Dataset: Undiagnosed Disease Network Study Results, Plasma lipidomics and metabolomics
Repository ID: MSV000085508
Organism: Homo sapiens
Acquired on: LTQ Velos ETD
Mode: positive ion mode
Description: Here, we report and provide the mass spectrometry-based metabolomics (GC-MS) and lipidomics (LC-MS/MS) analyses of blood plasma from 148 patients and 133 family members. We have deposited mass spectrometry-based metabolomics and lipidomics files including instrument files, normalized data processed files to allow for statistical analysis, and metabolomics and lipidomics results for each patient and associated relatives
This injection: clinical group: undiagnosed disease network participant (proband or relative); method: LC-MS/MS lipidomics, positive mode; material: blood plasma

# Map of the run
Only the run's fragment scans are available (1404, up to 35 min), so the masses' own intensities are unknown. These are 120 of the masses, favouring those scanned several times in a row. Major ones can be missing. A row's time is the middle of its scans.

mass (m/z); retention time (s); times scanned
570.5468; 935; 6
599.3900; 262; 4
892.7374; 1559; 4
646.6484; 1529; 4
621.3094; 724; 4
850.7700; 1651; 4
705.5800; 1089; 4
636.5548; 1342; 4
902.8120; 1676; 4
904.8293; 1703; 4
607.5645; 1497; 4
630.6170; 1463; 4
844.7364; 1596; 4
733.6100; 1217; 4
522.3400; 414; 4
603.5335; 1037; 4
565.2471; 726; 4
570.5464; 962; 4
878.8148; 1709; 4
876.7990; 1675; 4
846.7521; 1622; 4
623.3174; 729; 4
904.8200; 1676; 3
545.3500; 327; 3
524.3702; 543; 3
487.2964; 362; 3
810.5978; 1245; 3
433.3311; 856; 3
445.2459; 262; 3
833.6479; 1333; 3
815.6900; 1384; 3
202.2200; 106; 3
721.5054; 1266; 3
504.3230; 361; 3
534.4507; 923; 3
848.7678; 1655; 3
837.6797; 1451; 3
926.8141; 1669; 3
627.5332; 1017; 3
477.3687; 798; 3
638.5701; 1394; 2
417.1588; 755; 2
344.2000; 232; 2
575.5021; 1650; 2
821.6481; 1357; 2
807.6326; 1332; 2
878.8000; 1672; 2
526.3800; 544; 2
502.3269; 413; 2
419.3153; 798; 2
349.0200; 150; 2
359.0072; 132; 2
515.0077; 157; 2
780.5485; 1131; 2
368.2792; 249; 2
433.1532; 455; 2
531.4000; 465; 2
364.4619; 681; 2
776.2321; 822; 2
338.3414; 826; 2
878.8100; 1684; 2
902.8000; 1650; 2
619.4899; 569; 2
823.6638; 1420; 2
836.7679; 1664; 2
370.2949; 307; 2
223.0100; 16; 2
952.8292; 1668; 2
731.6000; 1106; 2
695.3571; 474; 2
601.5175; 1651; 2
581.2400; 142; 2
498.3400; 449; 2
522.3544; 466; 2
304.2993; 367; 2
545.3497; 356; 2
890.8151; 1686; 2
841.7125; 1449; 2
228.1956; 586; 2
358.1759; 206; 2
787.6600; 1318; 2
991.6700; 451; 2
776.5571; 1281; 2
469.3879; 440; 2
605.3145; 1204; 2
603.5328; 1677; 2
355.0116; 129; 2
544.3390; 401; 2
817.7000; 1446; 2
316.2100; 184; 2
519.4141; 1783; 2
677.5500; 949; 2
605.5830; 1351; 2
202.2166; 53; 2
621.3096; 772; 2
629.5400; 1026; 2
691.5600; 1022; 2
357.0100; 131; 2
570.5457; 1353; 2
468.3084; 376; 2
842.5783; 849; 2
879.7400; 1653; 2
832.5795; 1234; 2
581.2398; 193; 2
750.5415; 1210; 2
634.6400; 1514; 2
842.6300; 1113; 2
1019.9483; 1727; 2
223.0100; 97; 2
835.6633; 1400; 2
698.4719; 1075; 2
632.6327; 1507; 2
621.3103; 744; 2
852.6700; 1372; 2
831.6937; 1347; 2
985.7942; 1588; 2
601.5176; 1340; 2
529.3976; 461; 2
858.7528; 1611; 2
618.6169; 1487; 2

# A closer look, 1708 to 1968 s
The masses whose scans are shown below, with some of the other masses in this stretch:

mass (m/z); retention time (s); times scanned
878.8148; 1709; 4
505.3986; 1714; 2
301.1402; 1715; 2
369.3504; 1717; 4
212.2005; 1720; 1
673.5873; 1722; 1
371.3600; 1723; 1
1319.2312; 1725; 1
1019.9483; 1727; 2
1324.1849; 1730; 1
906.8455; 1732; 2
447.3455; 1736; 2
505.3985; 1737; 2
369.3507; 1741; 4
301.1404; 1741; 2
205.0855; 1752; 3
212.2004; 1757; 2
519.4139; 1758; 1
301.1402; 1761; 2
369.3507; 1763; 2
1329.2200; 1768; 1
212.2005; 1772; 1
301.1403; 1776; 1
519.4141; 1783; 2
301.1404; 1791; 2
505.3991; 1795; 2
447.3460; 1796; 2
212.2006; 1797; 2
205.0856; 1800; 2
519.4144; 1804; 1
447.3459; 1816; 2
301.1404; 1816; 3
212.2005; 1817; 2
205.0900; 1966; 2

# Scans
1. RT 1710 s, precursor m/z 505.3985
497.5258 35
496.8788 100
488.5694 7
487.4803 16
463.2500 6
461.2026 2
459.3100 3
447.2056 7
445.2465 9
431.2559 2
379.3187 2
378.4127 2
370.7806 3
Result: Ion formula probably C30H53N2O4+. This scan alone may not settle the call. Some main peaks are unassigned, so the spectrum may be mixed.

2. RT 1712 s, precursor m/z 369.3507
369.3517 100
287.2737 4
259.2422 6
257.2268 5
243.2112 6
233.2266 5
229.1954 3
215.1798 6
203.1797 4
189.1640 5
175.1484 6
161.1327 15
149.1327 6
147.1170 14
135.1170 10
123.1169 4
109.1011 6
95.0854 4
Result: The ion is C27H45+. Estimated probability 1.00. Class: Steroids and steroid derivatives.
Peak formulas, by exact mass: 369.3517 C27H45+ precursor | 287.2737 C21H35+ (loss of C6H10) | 259.2422 C19H31+ | 257.2268 C19H29+ | 243.2112 C18H27+ | 233.2266 C17H29+ | 229.1954 C17H25+ | 215.1798 C16H23+ | 203.1797 C15H23+ | 189.1640 C14H21+ | 175.1484 C13H19+ | 161.1327 C12H17+ | 149.1327 C11H17+ | 147.1170 C11H15+ | 135.1170 C10H15+ | 123.1169 C9H15+ | 109.1011 C8H13+ | 95.0854 C7H11+

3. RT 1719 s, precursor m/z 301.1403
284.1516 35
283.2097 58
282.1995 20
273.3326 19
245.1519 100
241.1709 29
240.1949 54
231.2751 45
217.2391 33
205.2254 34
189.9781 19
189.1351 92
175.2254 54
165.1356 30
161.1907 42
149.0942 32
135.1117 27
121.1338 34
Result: Ion formula probably C16H22NaO4+. Some main peaks are unassigned, so the spectrum may be mixed.

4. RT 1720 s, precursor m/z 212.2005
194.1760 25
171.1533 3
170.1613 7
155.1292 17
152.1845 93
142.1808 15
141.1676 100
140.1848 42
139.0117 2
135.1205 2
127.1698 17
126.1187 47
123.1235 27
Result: Ion formula probably C13H26NO+. Some main peaks are unassigned, so the spectrum may be mixed.

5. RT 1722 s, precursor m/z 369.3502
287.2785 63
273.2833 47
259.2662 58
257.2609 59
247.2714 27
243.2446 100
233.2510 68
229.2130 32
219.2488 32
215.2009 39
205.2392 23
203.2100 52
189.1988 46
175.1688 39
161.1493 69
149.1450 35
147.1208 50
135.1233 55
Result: The ion is C27H45+. This scan alone may not settle the call. Some main peaks are unassigned, so the spectrum may be mixed.

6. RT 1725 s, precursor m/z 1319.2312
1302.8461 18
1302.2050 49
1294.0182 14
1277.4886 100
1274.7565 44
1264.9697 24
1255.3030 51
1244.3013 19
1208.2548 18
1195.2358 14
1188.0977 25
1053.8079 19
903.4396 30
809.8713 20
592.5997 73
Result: The ion is C90H160NO4+. This ion alone may not settle the call. Some main peaks are unassigned, so the spectrum may be mixed.

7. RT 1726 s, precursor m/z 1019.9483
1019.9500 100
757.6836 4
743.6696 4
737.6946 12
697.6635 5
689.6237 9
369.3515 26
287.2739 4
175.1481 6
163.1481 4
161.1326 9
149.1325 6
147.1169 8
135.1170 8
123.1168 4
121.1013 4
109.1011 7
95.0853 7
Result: C72H123O2+; most likely C72H122O2 as [M+H]+. No structure assigned. This scan alone may not settle the call. Estimated probability 0.71.
Peak formulas, by exact mass: 1019.9500 C72H123O2+ precursor | 757.6836 C53H89O2+ | 743.6696 C52H87O2+ | 737.6946 C54H89+ | 697.6635 C51H85+ | 689.6237 C48H81O2+ | 369.3515 C27H45+ | 287.2739 C21H35+ | 175.1481 C13H19+ | 163.1481 C12H19+ | 161.1326 C12H17+ | 149.1325 C11H17+ | 147.1169 C11H15+ | 135.1170 C10H15+ | 123.1168 C9H15+ | 121.1013 C9H13+ | 109.1011 C8H13+ | 95.0853 C7H11+
Structure candidates for C72H122O2 [M+H]+, most likely first: CC(C)CCCC(C)C1CCC2C3CC=C4CC(CCCCCCCCC=CCCCCCCCC(=O)OC5CCC6(C)C(=CCC7C6CCC6(C)C(C(C)CCCC(C)C)CCC76)C5)CCC4(C)C3CCC12C, p=0.25 | other, p=0.75

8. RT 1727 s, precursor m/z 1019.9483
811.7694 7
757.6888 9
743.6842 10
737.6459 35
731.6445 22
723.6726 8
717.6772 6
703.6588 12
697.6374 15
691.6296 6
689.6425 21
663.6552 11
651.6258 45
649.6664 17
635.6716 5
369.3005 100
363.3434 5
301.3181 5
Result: Ion formula probably C72H123O2+. This scan alone may not settle the call. Some main peaks are unassigned, so the spectrum may be mixed.

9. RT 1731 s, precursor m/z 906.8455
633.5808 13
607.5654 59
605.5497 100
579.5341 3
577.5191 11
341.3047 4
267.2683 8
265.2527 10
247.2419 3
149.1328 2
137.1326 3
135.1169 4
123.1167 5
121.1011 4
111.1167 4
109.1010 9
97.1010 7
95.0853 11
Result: [M+NH4]+ of TG 54:1, C57H108O6 (rule-based lipid annotation). Sum composition; the individual chains are not resolved.
Peak formulas, by exact mass: 633.5808 C41H77O4+ | 607.5654 C39H75O4+ | 605.5497 C39H73O4+ | 577.5191 C37H69O4+ | 267.2683 C18H35O+ | 265.2527 C18H33O+ | 123.1167 C9H15+ | 111.1167 C8H15+ | 109.1010 C8H13+ | 97.1010 C7H13+ | 95.0853 C7H11+

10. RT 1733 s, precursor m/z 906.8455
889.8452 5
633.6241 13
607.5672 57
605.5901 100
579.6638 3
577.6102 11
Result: Ion formula probably C57H112NO6+.
Peak formulas, by exact mass: 607.5672 C39H75O4+ | 605.5901 C40H77O3+

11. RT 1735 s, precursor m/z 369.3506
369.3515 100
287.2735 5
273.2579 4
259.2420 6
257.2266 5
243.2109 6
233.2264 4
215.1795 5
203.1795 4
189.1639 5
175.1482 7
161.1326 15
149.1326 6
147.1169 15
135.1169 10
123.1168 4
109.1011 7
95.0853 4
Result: The ion is C27H45+. Estimated probability 1.00. Class: Steroids and steroid derivatives.
Peak formulas, by exact mass: 369.3515 C27H45+ precursor | 287.2735 C21H35+ (loss of C6H10) | 273.2579 C20H33+ (loss of C7H12) | 259.2420 C19H31+ | 257.2266 C19H29+ | 243.2109 C18H27+ | 233.2264 C17H29+ | 215.1795 C16H23+ | 203.1795 C15H23+ | 189.1639 C14H21+ | 175.1482 C13H19+ | 161.1326 C12H17+ | 149.1326 C11H17+ | 147.1169 C11H15+ | 135.1169 C10H15+ | 123.1168 C9H15+ | 109.1011 C8H13+ | 95.0853 C7H11+

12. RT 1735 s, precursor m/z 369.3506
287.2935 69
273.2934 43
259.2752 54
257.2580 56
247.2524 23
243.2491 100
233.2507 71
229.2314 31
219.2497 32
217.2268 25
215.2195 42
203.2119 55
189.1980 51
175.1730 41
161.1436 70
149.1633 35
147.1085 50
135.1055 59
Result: The ion is C27H45+. This scan alone may not settle the call. Some main peaks are unassigned, so the spectrum may be mixed.

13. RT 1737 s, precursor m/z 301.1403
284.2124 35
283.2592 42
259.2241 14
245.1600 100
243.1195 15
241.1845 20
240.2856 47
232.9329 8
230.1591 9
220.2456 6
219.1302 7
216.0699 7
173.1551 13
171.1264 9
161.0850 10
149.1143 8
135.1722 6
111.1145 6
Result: Ion formula probably C16H22NaO4+. This scan alone may not settle the call.

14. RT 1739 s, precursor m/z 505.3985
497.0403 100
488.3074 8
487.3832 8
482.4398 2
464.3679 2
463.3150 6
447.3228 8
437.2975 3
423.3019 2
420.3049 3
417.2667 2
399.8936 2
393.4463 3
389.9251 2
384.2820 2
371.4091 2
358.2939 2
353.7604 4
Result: Ion formula probably C30H53N2O4+. This scan alone may not settle the call. Some main peaks are unassigned, so the spectrum may be mixed.

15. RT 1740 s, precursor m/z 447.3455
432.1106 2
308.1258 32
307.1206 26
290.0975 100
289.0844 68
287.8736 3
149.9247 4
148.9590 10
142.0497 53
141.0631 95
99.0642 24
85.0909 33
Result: Ion formula probably C28H47O4+. This scan alone may not settle the call. Some main peaks are unassigned, so the spectrum may be mixed.

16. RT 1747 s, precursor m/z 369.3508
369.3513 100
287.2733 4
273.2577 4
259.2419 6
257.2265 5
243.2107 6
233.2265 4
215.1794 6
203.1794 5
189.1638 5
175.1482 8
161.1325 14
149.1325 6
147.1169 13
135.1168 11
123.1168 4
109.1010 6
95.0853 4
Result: The ion is C27H45+. Estimated probability 1.00. Class: Steroids and steroid derivatives.
Peak formulas, by exact mass: 369.3513 C27H45+ precursor | 287.2733 C21H35+ (loss of C6H10) | 273.2577 C20H33+ (loss of C7H12) | 259.2419 C19H31+ | 257.2265 C19H29+ | 243.2107 C18H27+ | 233.2265 C17H29+ | 215.1794 C16H23+ | 203.1794 C15H23+ | 189.1638 C14H21+ | 175.1482 C13H19+ | 161.1325 C12H17+ | 149.1325 C11H17+ | 147.1169 C11H15+ | 135.1168 C10H15+ | 123.1168 C9H15+ | 109.1010 C8H13+ | 95.0853 C7H11+

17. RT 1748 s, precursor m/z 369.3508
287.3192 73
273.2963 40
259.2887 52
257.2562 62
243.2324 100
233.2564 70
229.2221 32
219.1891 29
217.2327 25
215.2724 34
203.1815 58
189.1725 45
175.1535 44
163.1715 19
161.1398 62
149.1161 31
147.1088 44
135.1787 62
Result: The ion is C27H45+. This scan alone may not settle the call. Some main peaks are unassigned, so the spectrum may be mixed.

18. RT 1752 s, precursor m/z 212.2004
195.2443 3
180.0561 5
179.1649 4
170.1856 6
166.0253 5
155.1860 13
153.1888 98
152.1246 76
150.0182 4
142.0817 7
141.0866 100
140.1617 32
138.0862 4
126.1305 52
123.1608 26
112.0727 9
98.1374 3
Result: Ion formula probably C13H26NO+. Some main peaks are unassigned, so the spectrum may be mixed.

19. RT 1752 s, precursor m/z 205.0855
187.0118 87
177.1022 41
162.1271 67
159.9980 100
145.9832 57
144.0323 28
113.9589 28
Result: Ion formula probably C12H13O3+. This scan alone may not settle the call.

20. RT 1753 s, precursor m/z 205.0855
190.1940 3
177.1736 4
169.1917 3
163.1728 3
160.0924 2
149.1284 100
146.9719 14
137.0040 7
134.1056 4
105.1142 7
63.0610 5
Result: The ion is C12H13O3+. This scan alone may not settle the call. Some main peaks are unassigned, so the spectrum may be mixed.

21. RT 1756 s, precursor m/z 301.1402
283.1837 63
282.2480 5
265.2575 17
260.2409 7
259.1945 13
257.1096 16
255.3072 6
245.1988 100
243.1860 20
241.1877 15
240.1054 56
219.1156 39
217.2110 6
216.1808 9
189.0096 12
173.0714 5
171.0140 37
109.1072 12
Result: Ion formula probably C16H22NaO4+. This scan alone may not settle the call.

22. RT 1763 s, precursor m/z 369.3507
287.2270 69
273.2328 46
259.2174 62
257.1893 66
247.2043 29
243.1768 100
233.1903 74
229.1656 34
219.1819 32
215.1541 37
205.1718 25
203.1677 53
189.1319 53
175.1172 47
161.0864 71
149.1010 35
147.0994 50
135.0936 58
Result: The ion is C27H45+. This scan alone may not settle the call. Some main peaks are unassigned, so the spectrum may be mixed.

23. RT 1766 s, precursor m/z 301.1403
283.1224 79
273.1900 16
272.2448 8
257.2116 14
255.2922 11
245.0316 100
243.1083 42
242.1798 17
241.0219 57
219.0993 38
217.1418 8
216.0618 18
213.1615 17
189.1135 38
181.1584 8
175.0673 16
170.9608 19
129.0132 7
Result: Ion formula probably C16H22NaO4+. This scan alone may not settle the call.

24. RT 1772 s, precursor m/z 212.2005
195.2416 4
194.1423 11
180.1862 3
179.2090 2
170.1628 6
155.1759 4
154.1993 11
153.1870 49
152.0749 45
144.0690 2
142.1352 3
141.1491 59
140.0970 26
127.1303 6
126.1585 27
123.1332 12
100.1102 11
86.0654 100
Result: Ion formula probably C13H26NO+. Some main peaks are unassigned, so the spectrum may be mixed.

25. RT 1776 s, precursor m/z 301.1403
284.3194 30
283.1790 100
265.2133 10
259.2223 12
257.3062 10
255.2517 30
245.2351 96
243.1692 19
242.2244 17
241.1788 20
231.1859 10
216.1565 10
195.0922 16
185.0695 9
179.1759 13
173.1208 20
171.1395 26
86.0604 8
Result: Ion formula probably C16H22NaO4+. This scan alone may not settle the call.

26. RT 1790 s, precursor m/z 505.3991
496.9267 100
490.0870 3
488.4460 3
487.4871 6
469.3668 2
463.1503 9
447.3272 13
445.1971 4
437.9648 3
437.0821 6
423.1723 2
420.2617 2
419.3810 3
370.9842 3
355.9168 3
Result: Ion formula probably C30H53N2O4+. This scan alone may not settle the call. Some main peaks are unassigned, so the spectrum may be mixed.

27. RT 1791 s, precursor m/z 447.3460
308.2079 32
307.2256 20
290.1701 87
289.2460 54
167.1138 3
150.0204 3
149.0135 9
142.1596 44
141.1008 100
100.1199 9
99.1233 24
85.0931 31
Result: Ion formula probably C28H47O4+. This scan alone may not settle the call. Some main peaks are unassigned, so the spectrum may be mixed.

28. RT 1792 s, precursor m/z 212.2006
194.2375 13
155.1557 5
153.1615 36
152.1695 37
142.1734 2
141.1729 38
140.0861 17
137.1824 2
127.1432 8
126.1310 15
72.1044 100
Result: Ion formula probably C13H26NO+. Some main peaks are unassigned, so the spectrum may be mixed.

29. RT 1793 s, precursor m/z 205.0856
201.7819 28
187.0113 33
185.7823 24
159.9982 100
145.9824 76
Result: Ion formula probably C12H13O3+.

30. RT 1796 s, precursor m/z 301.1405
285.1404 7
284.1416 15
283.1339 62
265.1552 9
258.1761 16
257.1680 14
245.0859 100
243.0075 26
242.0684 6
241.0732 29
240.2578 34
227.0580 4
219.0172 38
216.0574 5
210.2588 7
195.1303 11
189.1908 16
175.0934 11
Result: Ion formula probably C16H22NaO4+. This scan alone may not settle the call.

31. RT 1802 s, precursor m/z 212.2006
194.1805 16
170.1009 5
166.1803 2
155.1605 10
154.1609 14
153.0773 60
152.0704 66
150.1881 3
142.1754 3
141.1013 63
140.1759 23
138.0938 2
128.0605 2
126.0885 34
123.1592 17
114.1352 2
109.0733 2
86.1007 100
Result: Ion formula probably C13H26NO+. Some main peaks are unassigned, so the spectrum may be mixed.

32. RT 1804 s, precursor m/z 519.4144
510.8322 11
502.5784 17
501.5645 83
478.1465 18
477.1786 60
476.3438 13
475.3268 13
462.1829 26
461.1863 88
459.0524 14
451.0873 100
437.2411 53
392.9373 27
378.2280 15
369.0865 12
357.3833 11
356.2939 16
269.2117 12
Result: Ion formula probably C31H55N2O4+. This ion alone may not settle the call. Some main peaks are unassigned, so the spectrum may be mixed.

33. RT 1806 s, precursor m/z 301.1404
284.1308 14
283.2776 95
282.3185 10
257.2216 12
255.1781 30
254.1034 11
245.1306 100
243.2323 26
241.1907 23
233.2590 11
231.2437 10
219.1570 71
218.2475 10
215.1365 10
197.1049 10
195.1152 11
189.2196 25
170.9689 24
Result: Ion formula probably C16H22NaO4+. This scan alone may not settle the call.

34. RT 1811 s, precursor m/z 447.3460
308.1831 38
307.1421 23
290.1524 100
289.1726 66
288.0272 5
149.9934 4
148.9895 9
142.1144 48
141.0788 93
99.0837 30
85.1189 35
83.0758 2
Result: Ion formula probably C28H47O4+. This scan alone may not settle the call. Some main peaks are unassigned, so the spectrum may be mixed.

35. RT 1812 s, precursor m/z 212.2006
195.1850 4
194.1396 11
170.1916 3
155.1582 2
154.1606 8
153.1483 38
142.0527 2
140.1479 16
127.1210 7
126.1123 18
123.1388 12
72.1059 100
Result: Ion formula probably C13H26NO+. This scan alone may not settle the call. Some main peaks are unassigned, so the spectrum may be mixed.

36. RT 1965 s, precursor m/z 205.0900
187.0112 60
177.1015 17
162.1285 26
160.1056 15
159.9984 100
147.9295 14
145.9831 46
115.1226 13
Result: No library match. Formula: undetermined.

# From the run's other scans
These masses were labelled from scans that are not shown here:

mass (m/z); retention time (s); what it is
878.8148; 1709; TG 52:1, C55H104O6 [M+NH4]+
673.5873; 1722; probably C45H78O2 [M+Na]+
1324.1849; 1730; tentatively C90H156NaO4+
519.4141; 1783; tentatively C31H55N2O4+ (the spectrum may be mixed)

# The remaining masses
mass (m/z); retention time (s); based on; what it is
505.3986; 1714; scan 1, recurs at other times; tentatively C30H53N2O4+ (the spectrum may be mixed) (perhaps background, or a peak's tail)
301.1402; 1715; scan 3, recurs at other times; tentatively C16H22NaO4+ (the spectrum may be mixed) (perhaps background, or a peak's tail)
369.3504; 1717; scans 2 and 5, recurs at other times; C27H45+ (perhaps background, or a peak's tail)
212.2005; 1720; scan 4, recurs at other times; tentatively C13H26NO+ (the spectrum may be mixed) (perhaps background, or a peak's tail)
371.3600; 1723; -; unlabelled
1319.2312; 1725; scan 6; probably C90H160NO4+ (the spectrum may be mixed)
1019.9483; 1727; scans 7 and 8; probably C72H122O2 [M+H]+
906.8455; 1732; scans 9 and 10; TG 54:1, C57H108O6 [M+NH4]+
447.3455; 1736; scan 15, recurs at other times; tentatively C28H47O4+ (the spectrum may be mixed) (perhaps background, or a peak's tail)
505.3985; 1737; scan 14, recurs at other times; tentatively C30H53N2O4+ (the spectrum may be mixed) (perhaps background, or a peak's tail)
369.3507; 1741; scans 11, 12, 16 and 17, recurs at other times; C27H45+ (perhaps background, or a peak's tail)
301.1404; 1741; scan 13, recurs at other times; tentatively C16H22NaO4+ (perhaps background, or a peak's tail)
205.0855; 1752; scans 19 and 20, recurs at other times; tentatively C12H13O3+ (perhaps background, or a peak's tail)
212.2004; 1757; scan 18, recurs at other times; tentatively C13H26NO+ (the spectrum may be mixed) (perhaps background, or a peak's tail)
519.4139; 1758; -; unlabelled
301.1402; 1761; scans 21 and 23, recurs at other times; tentatively C16H22NaO4+ (perhaps background, or a peak's tail)
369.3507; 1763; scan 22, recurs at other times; probably C27H45+ (the spectrum may be mixed) (perhaps background, or a peak's tail)
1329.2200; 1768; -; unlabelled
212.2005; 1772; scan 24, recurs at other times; tentatively C13H26NO+ (the spectrum may be mixed) (perhaps background, or a peak's tail)
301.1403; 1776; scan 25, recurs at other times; tentatively C16H22NaO4+ (perhaps background, or a peak's tail)
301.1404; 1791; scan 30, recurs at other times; tentatively C16H22NaO4+ (perhaps background, or a peak's tail)
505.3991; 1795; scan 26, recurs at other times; tentatively C30H53N2O4+ (the spectrum may be mixed) (perhaps background, or a peak's tail)
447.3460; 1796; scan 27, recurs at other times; tentatively C28H47O4+ (the spectrum may be mixed) (perhaps background, or a peak's tail)
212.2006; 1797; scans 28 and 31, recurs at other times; tentatively C13H26NO+ (the spectrum may be mixed) (perhaps background, or a peak's tail)
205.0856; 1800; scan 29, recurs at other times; tentatively C12H13O3+ (perhaps background, or a peak's tail)
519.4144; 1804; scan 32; tentatively C31H55N2O4+ (the spectrum may be mixed)
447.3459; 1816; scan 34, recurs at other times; tentatively C28H47O4+ (the spectrum may be mixed) (perhaps background, or a peak's tail)
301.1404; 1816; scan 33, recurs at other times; tentatively C16H22NaO4+ (perhaps background, or a peak's tail)
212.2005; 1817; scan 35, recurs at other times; tentatively C13H26NO+ (the spectrum may be mixed) (perhaps background, or a peak's tail)
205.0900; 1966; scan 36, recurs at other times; unlabelled (perhaps background, or a peak's tail)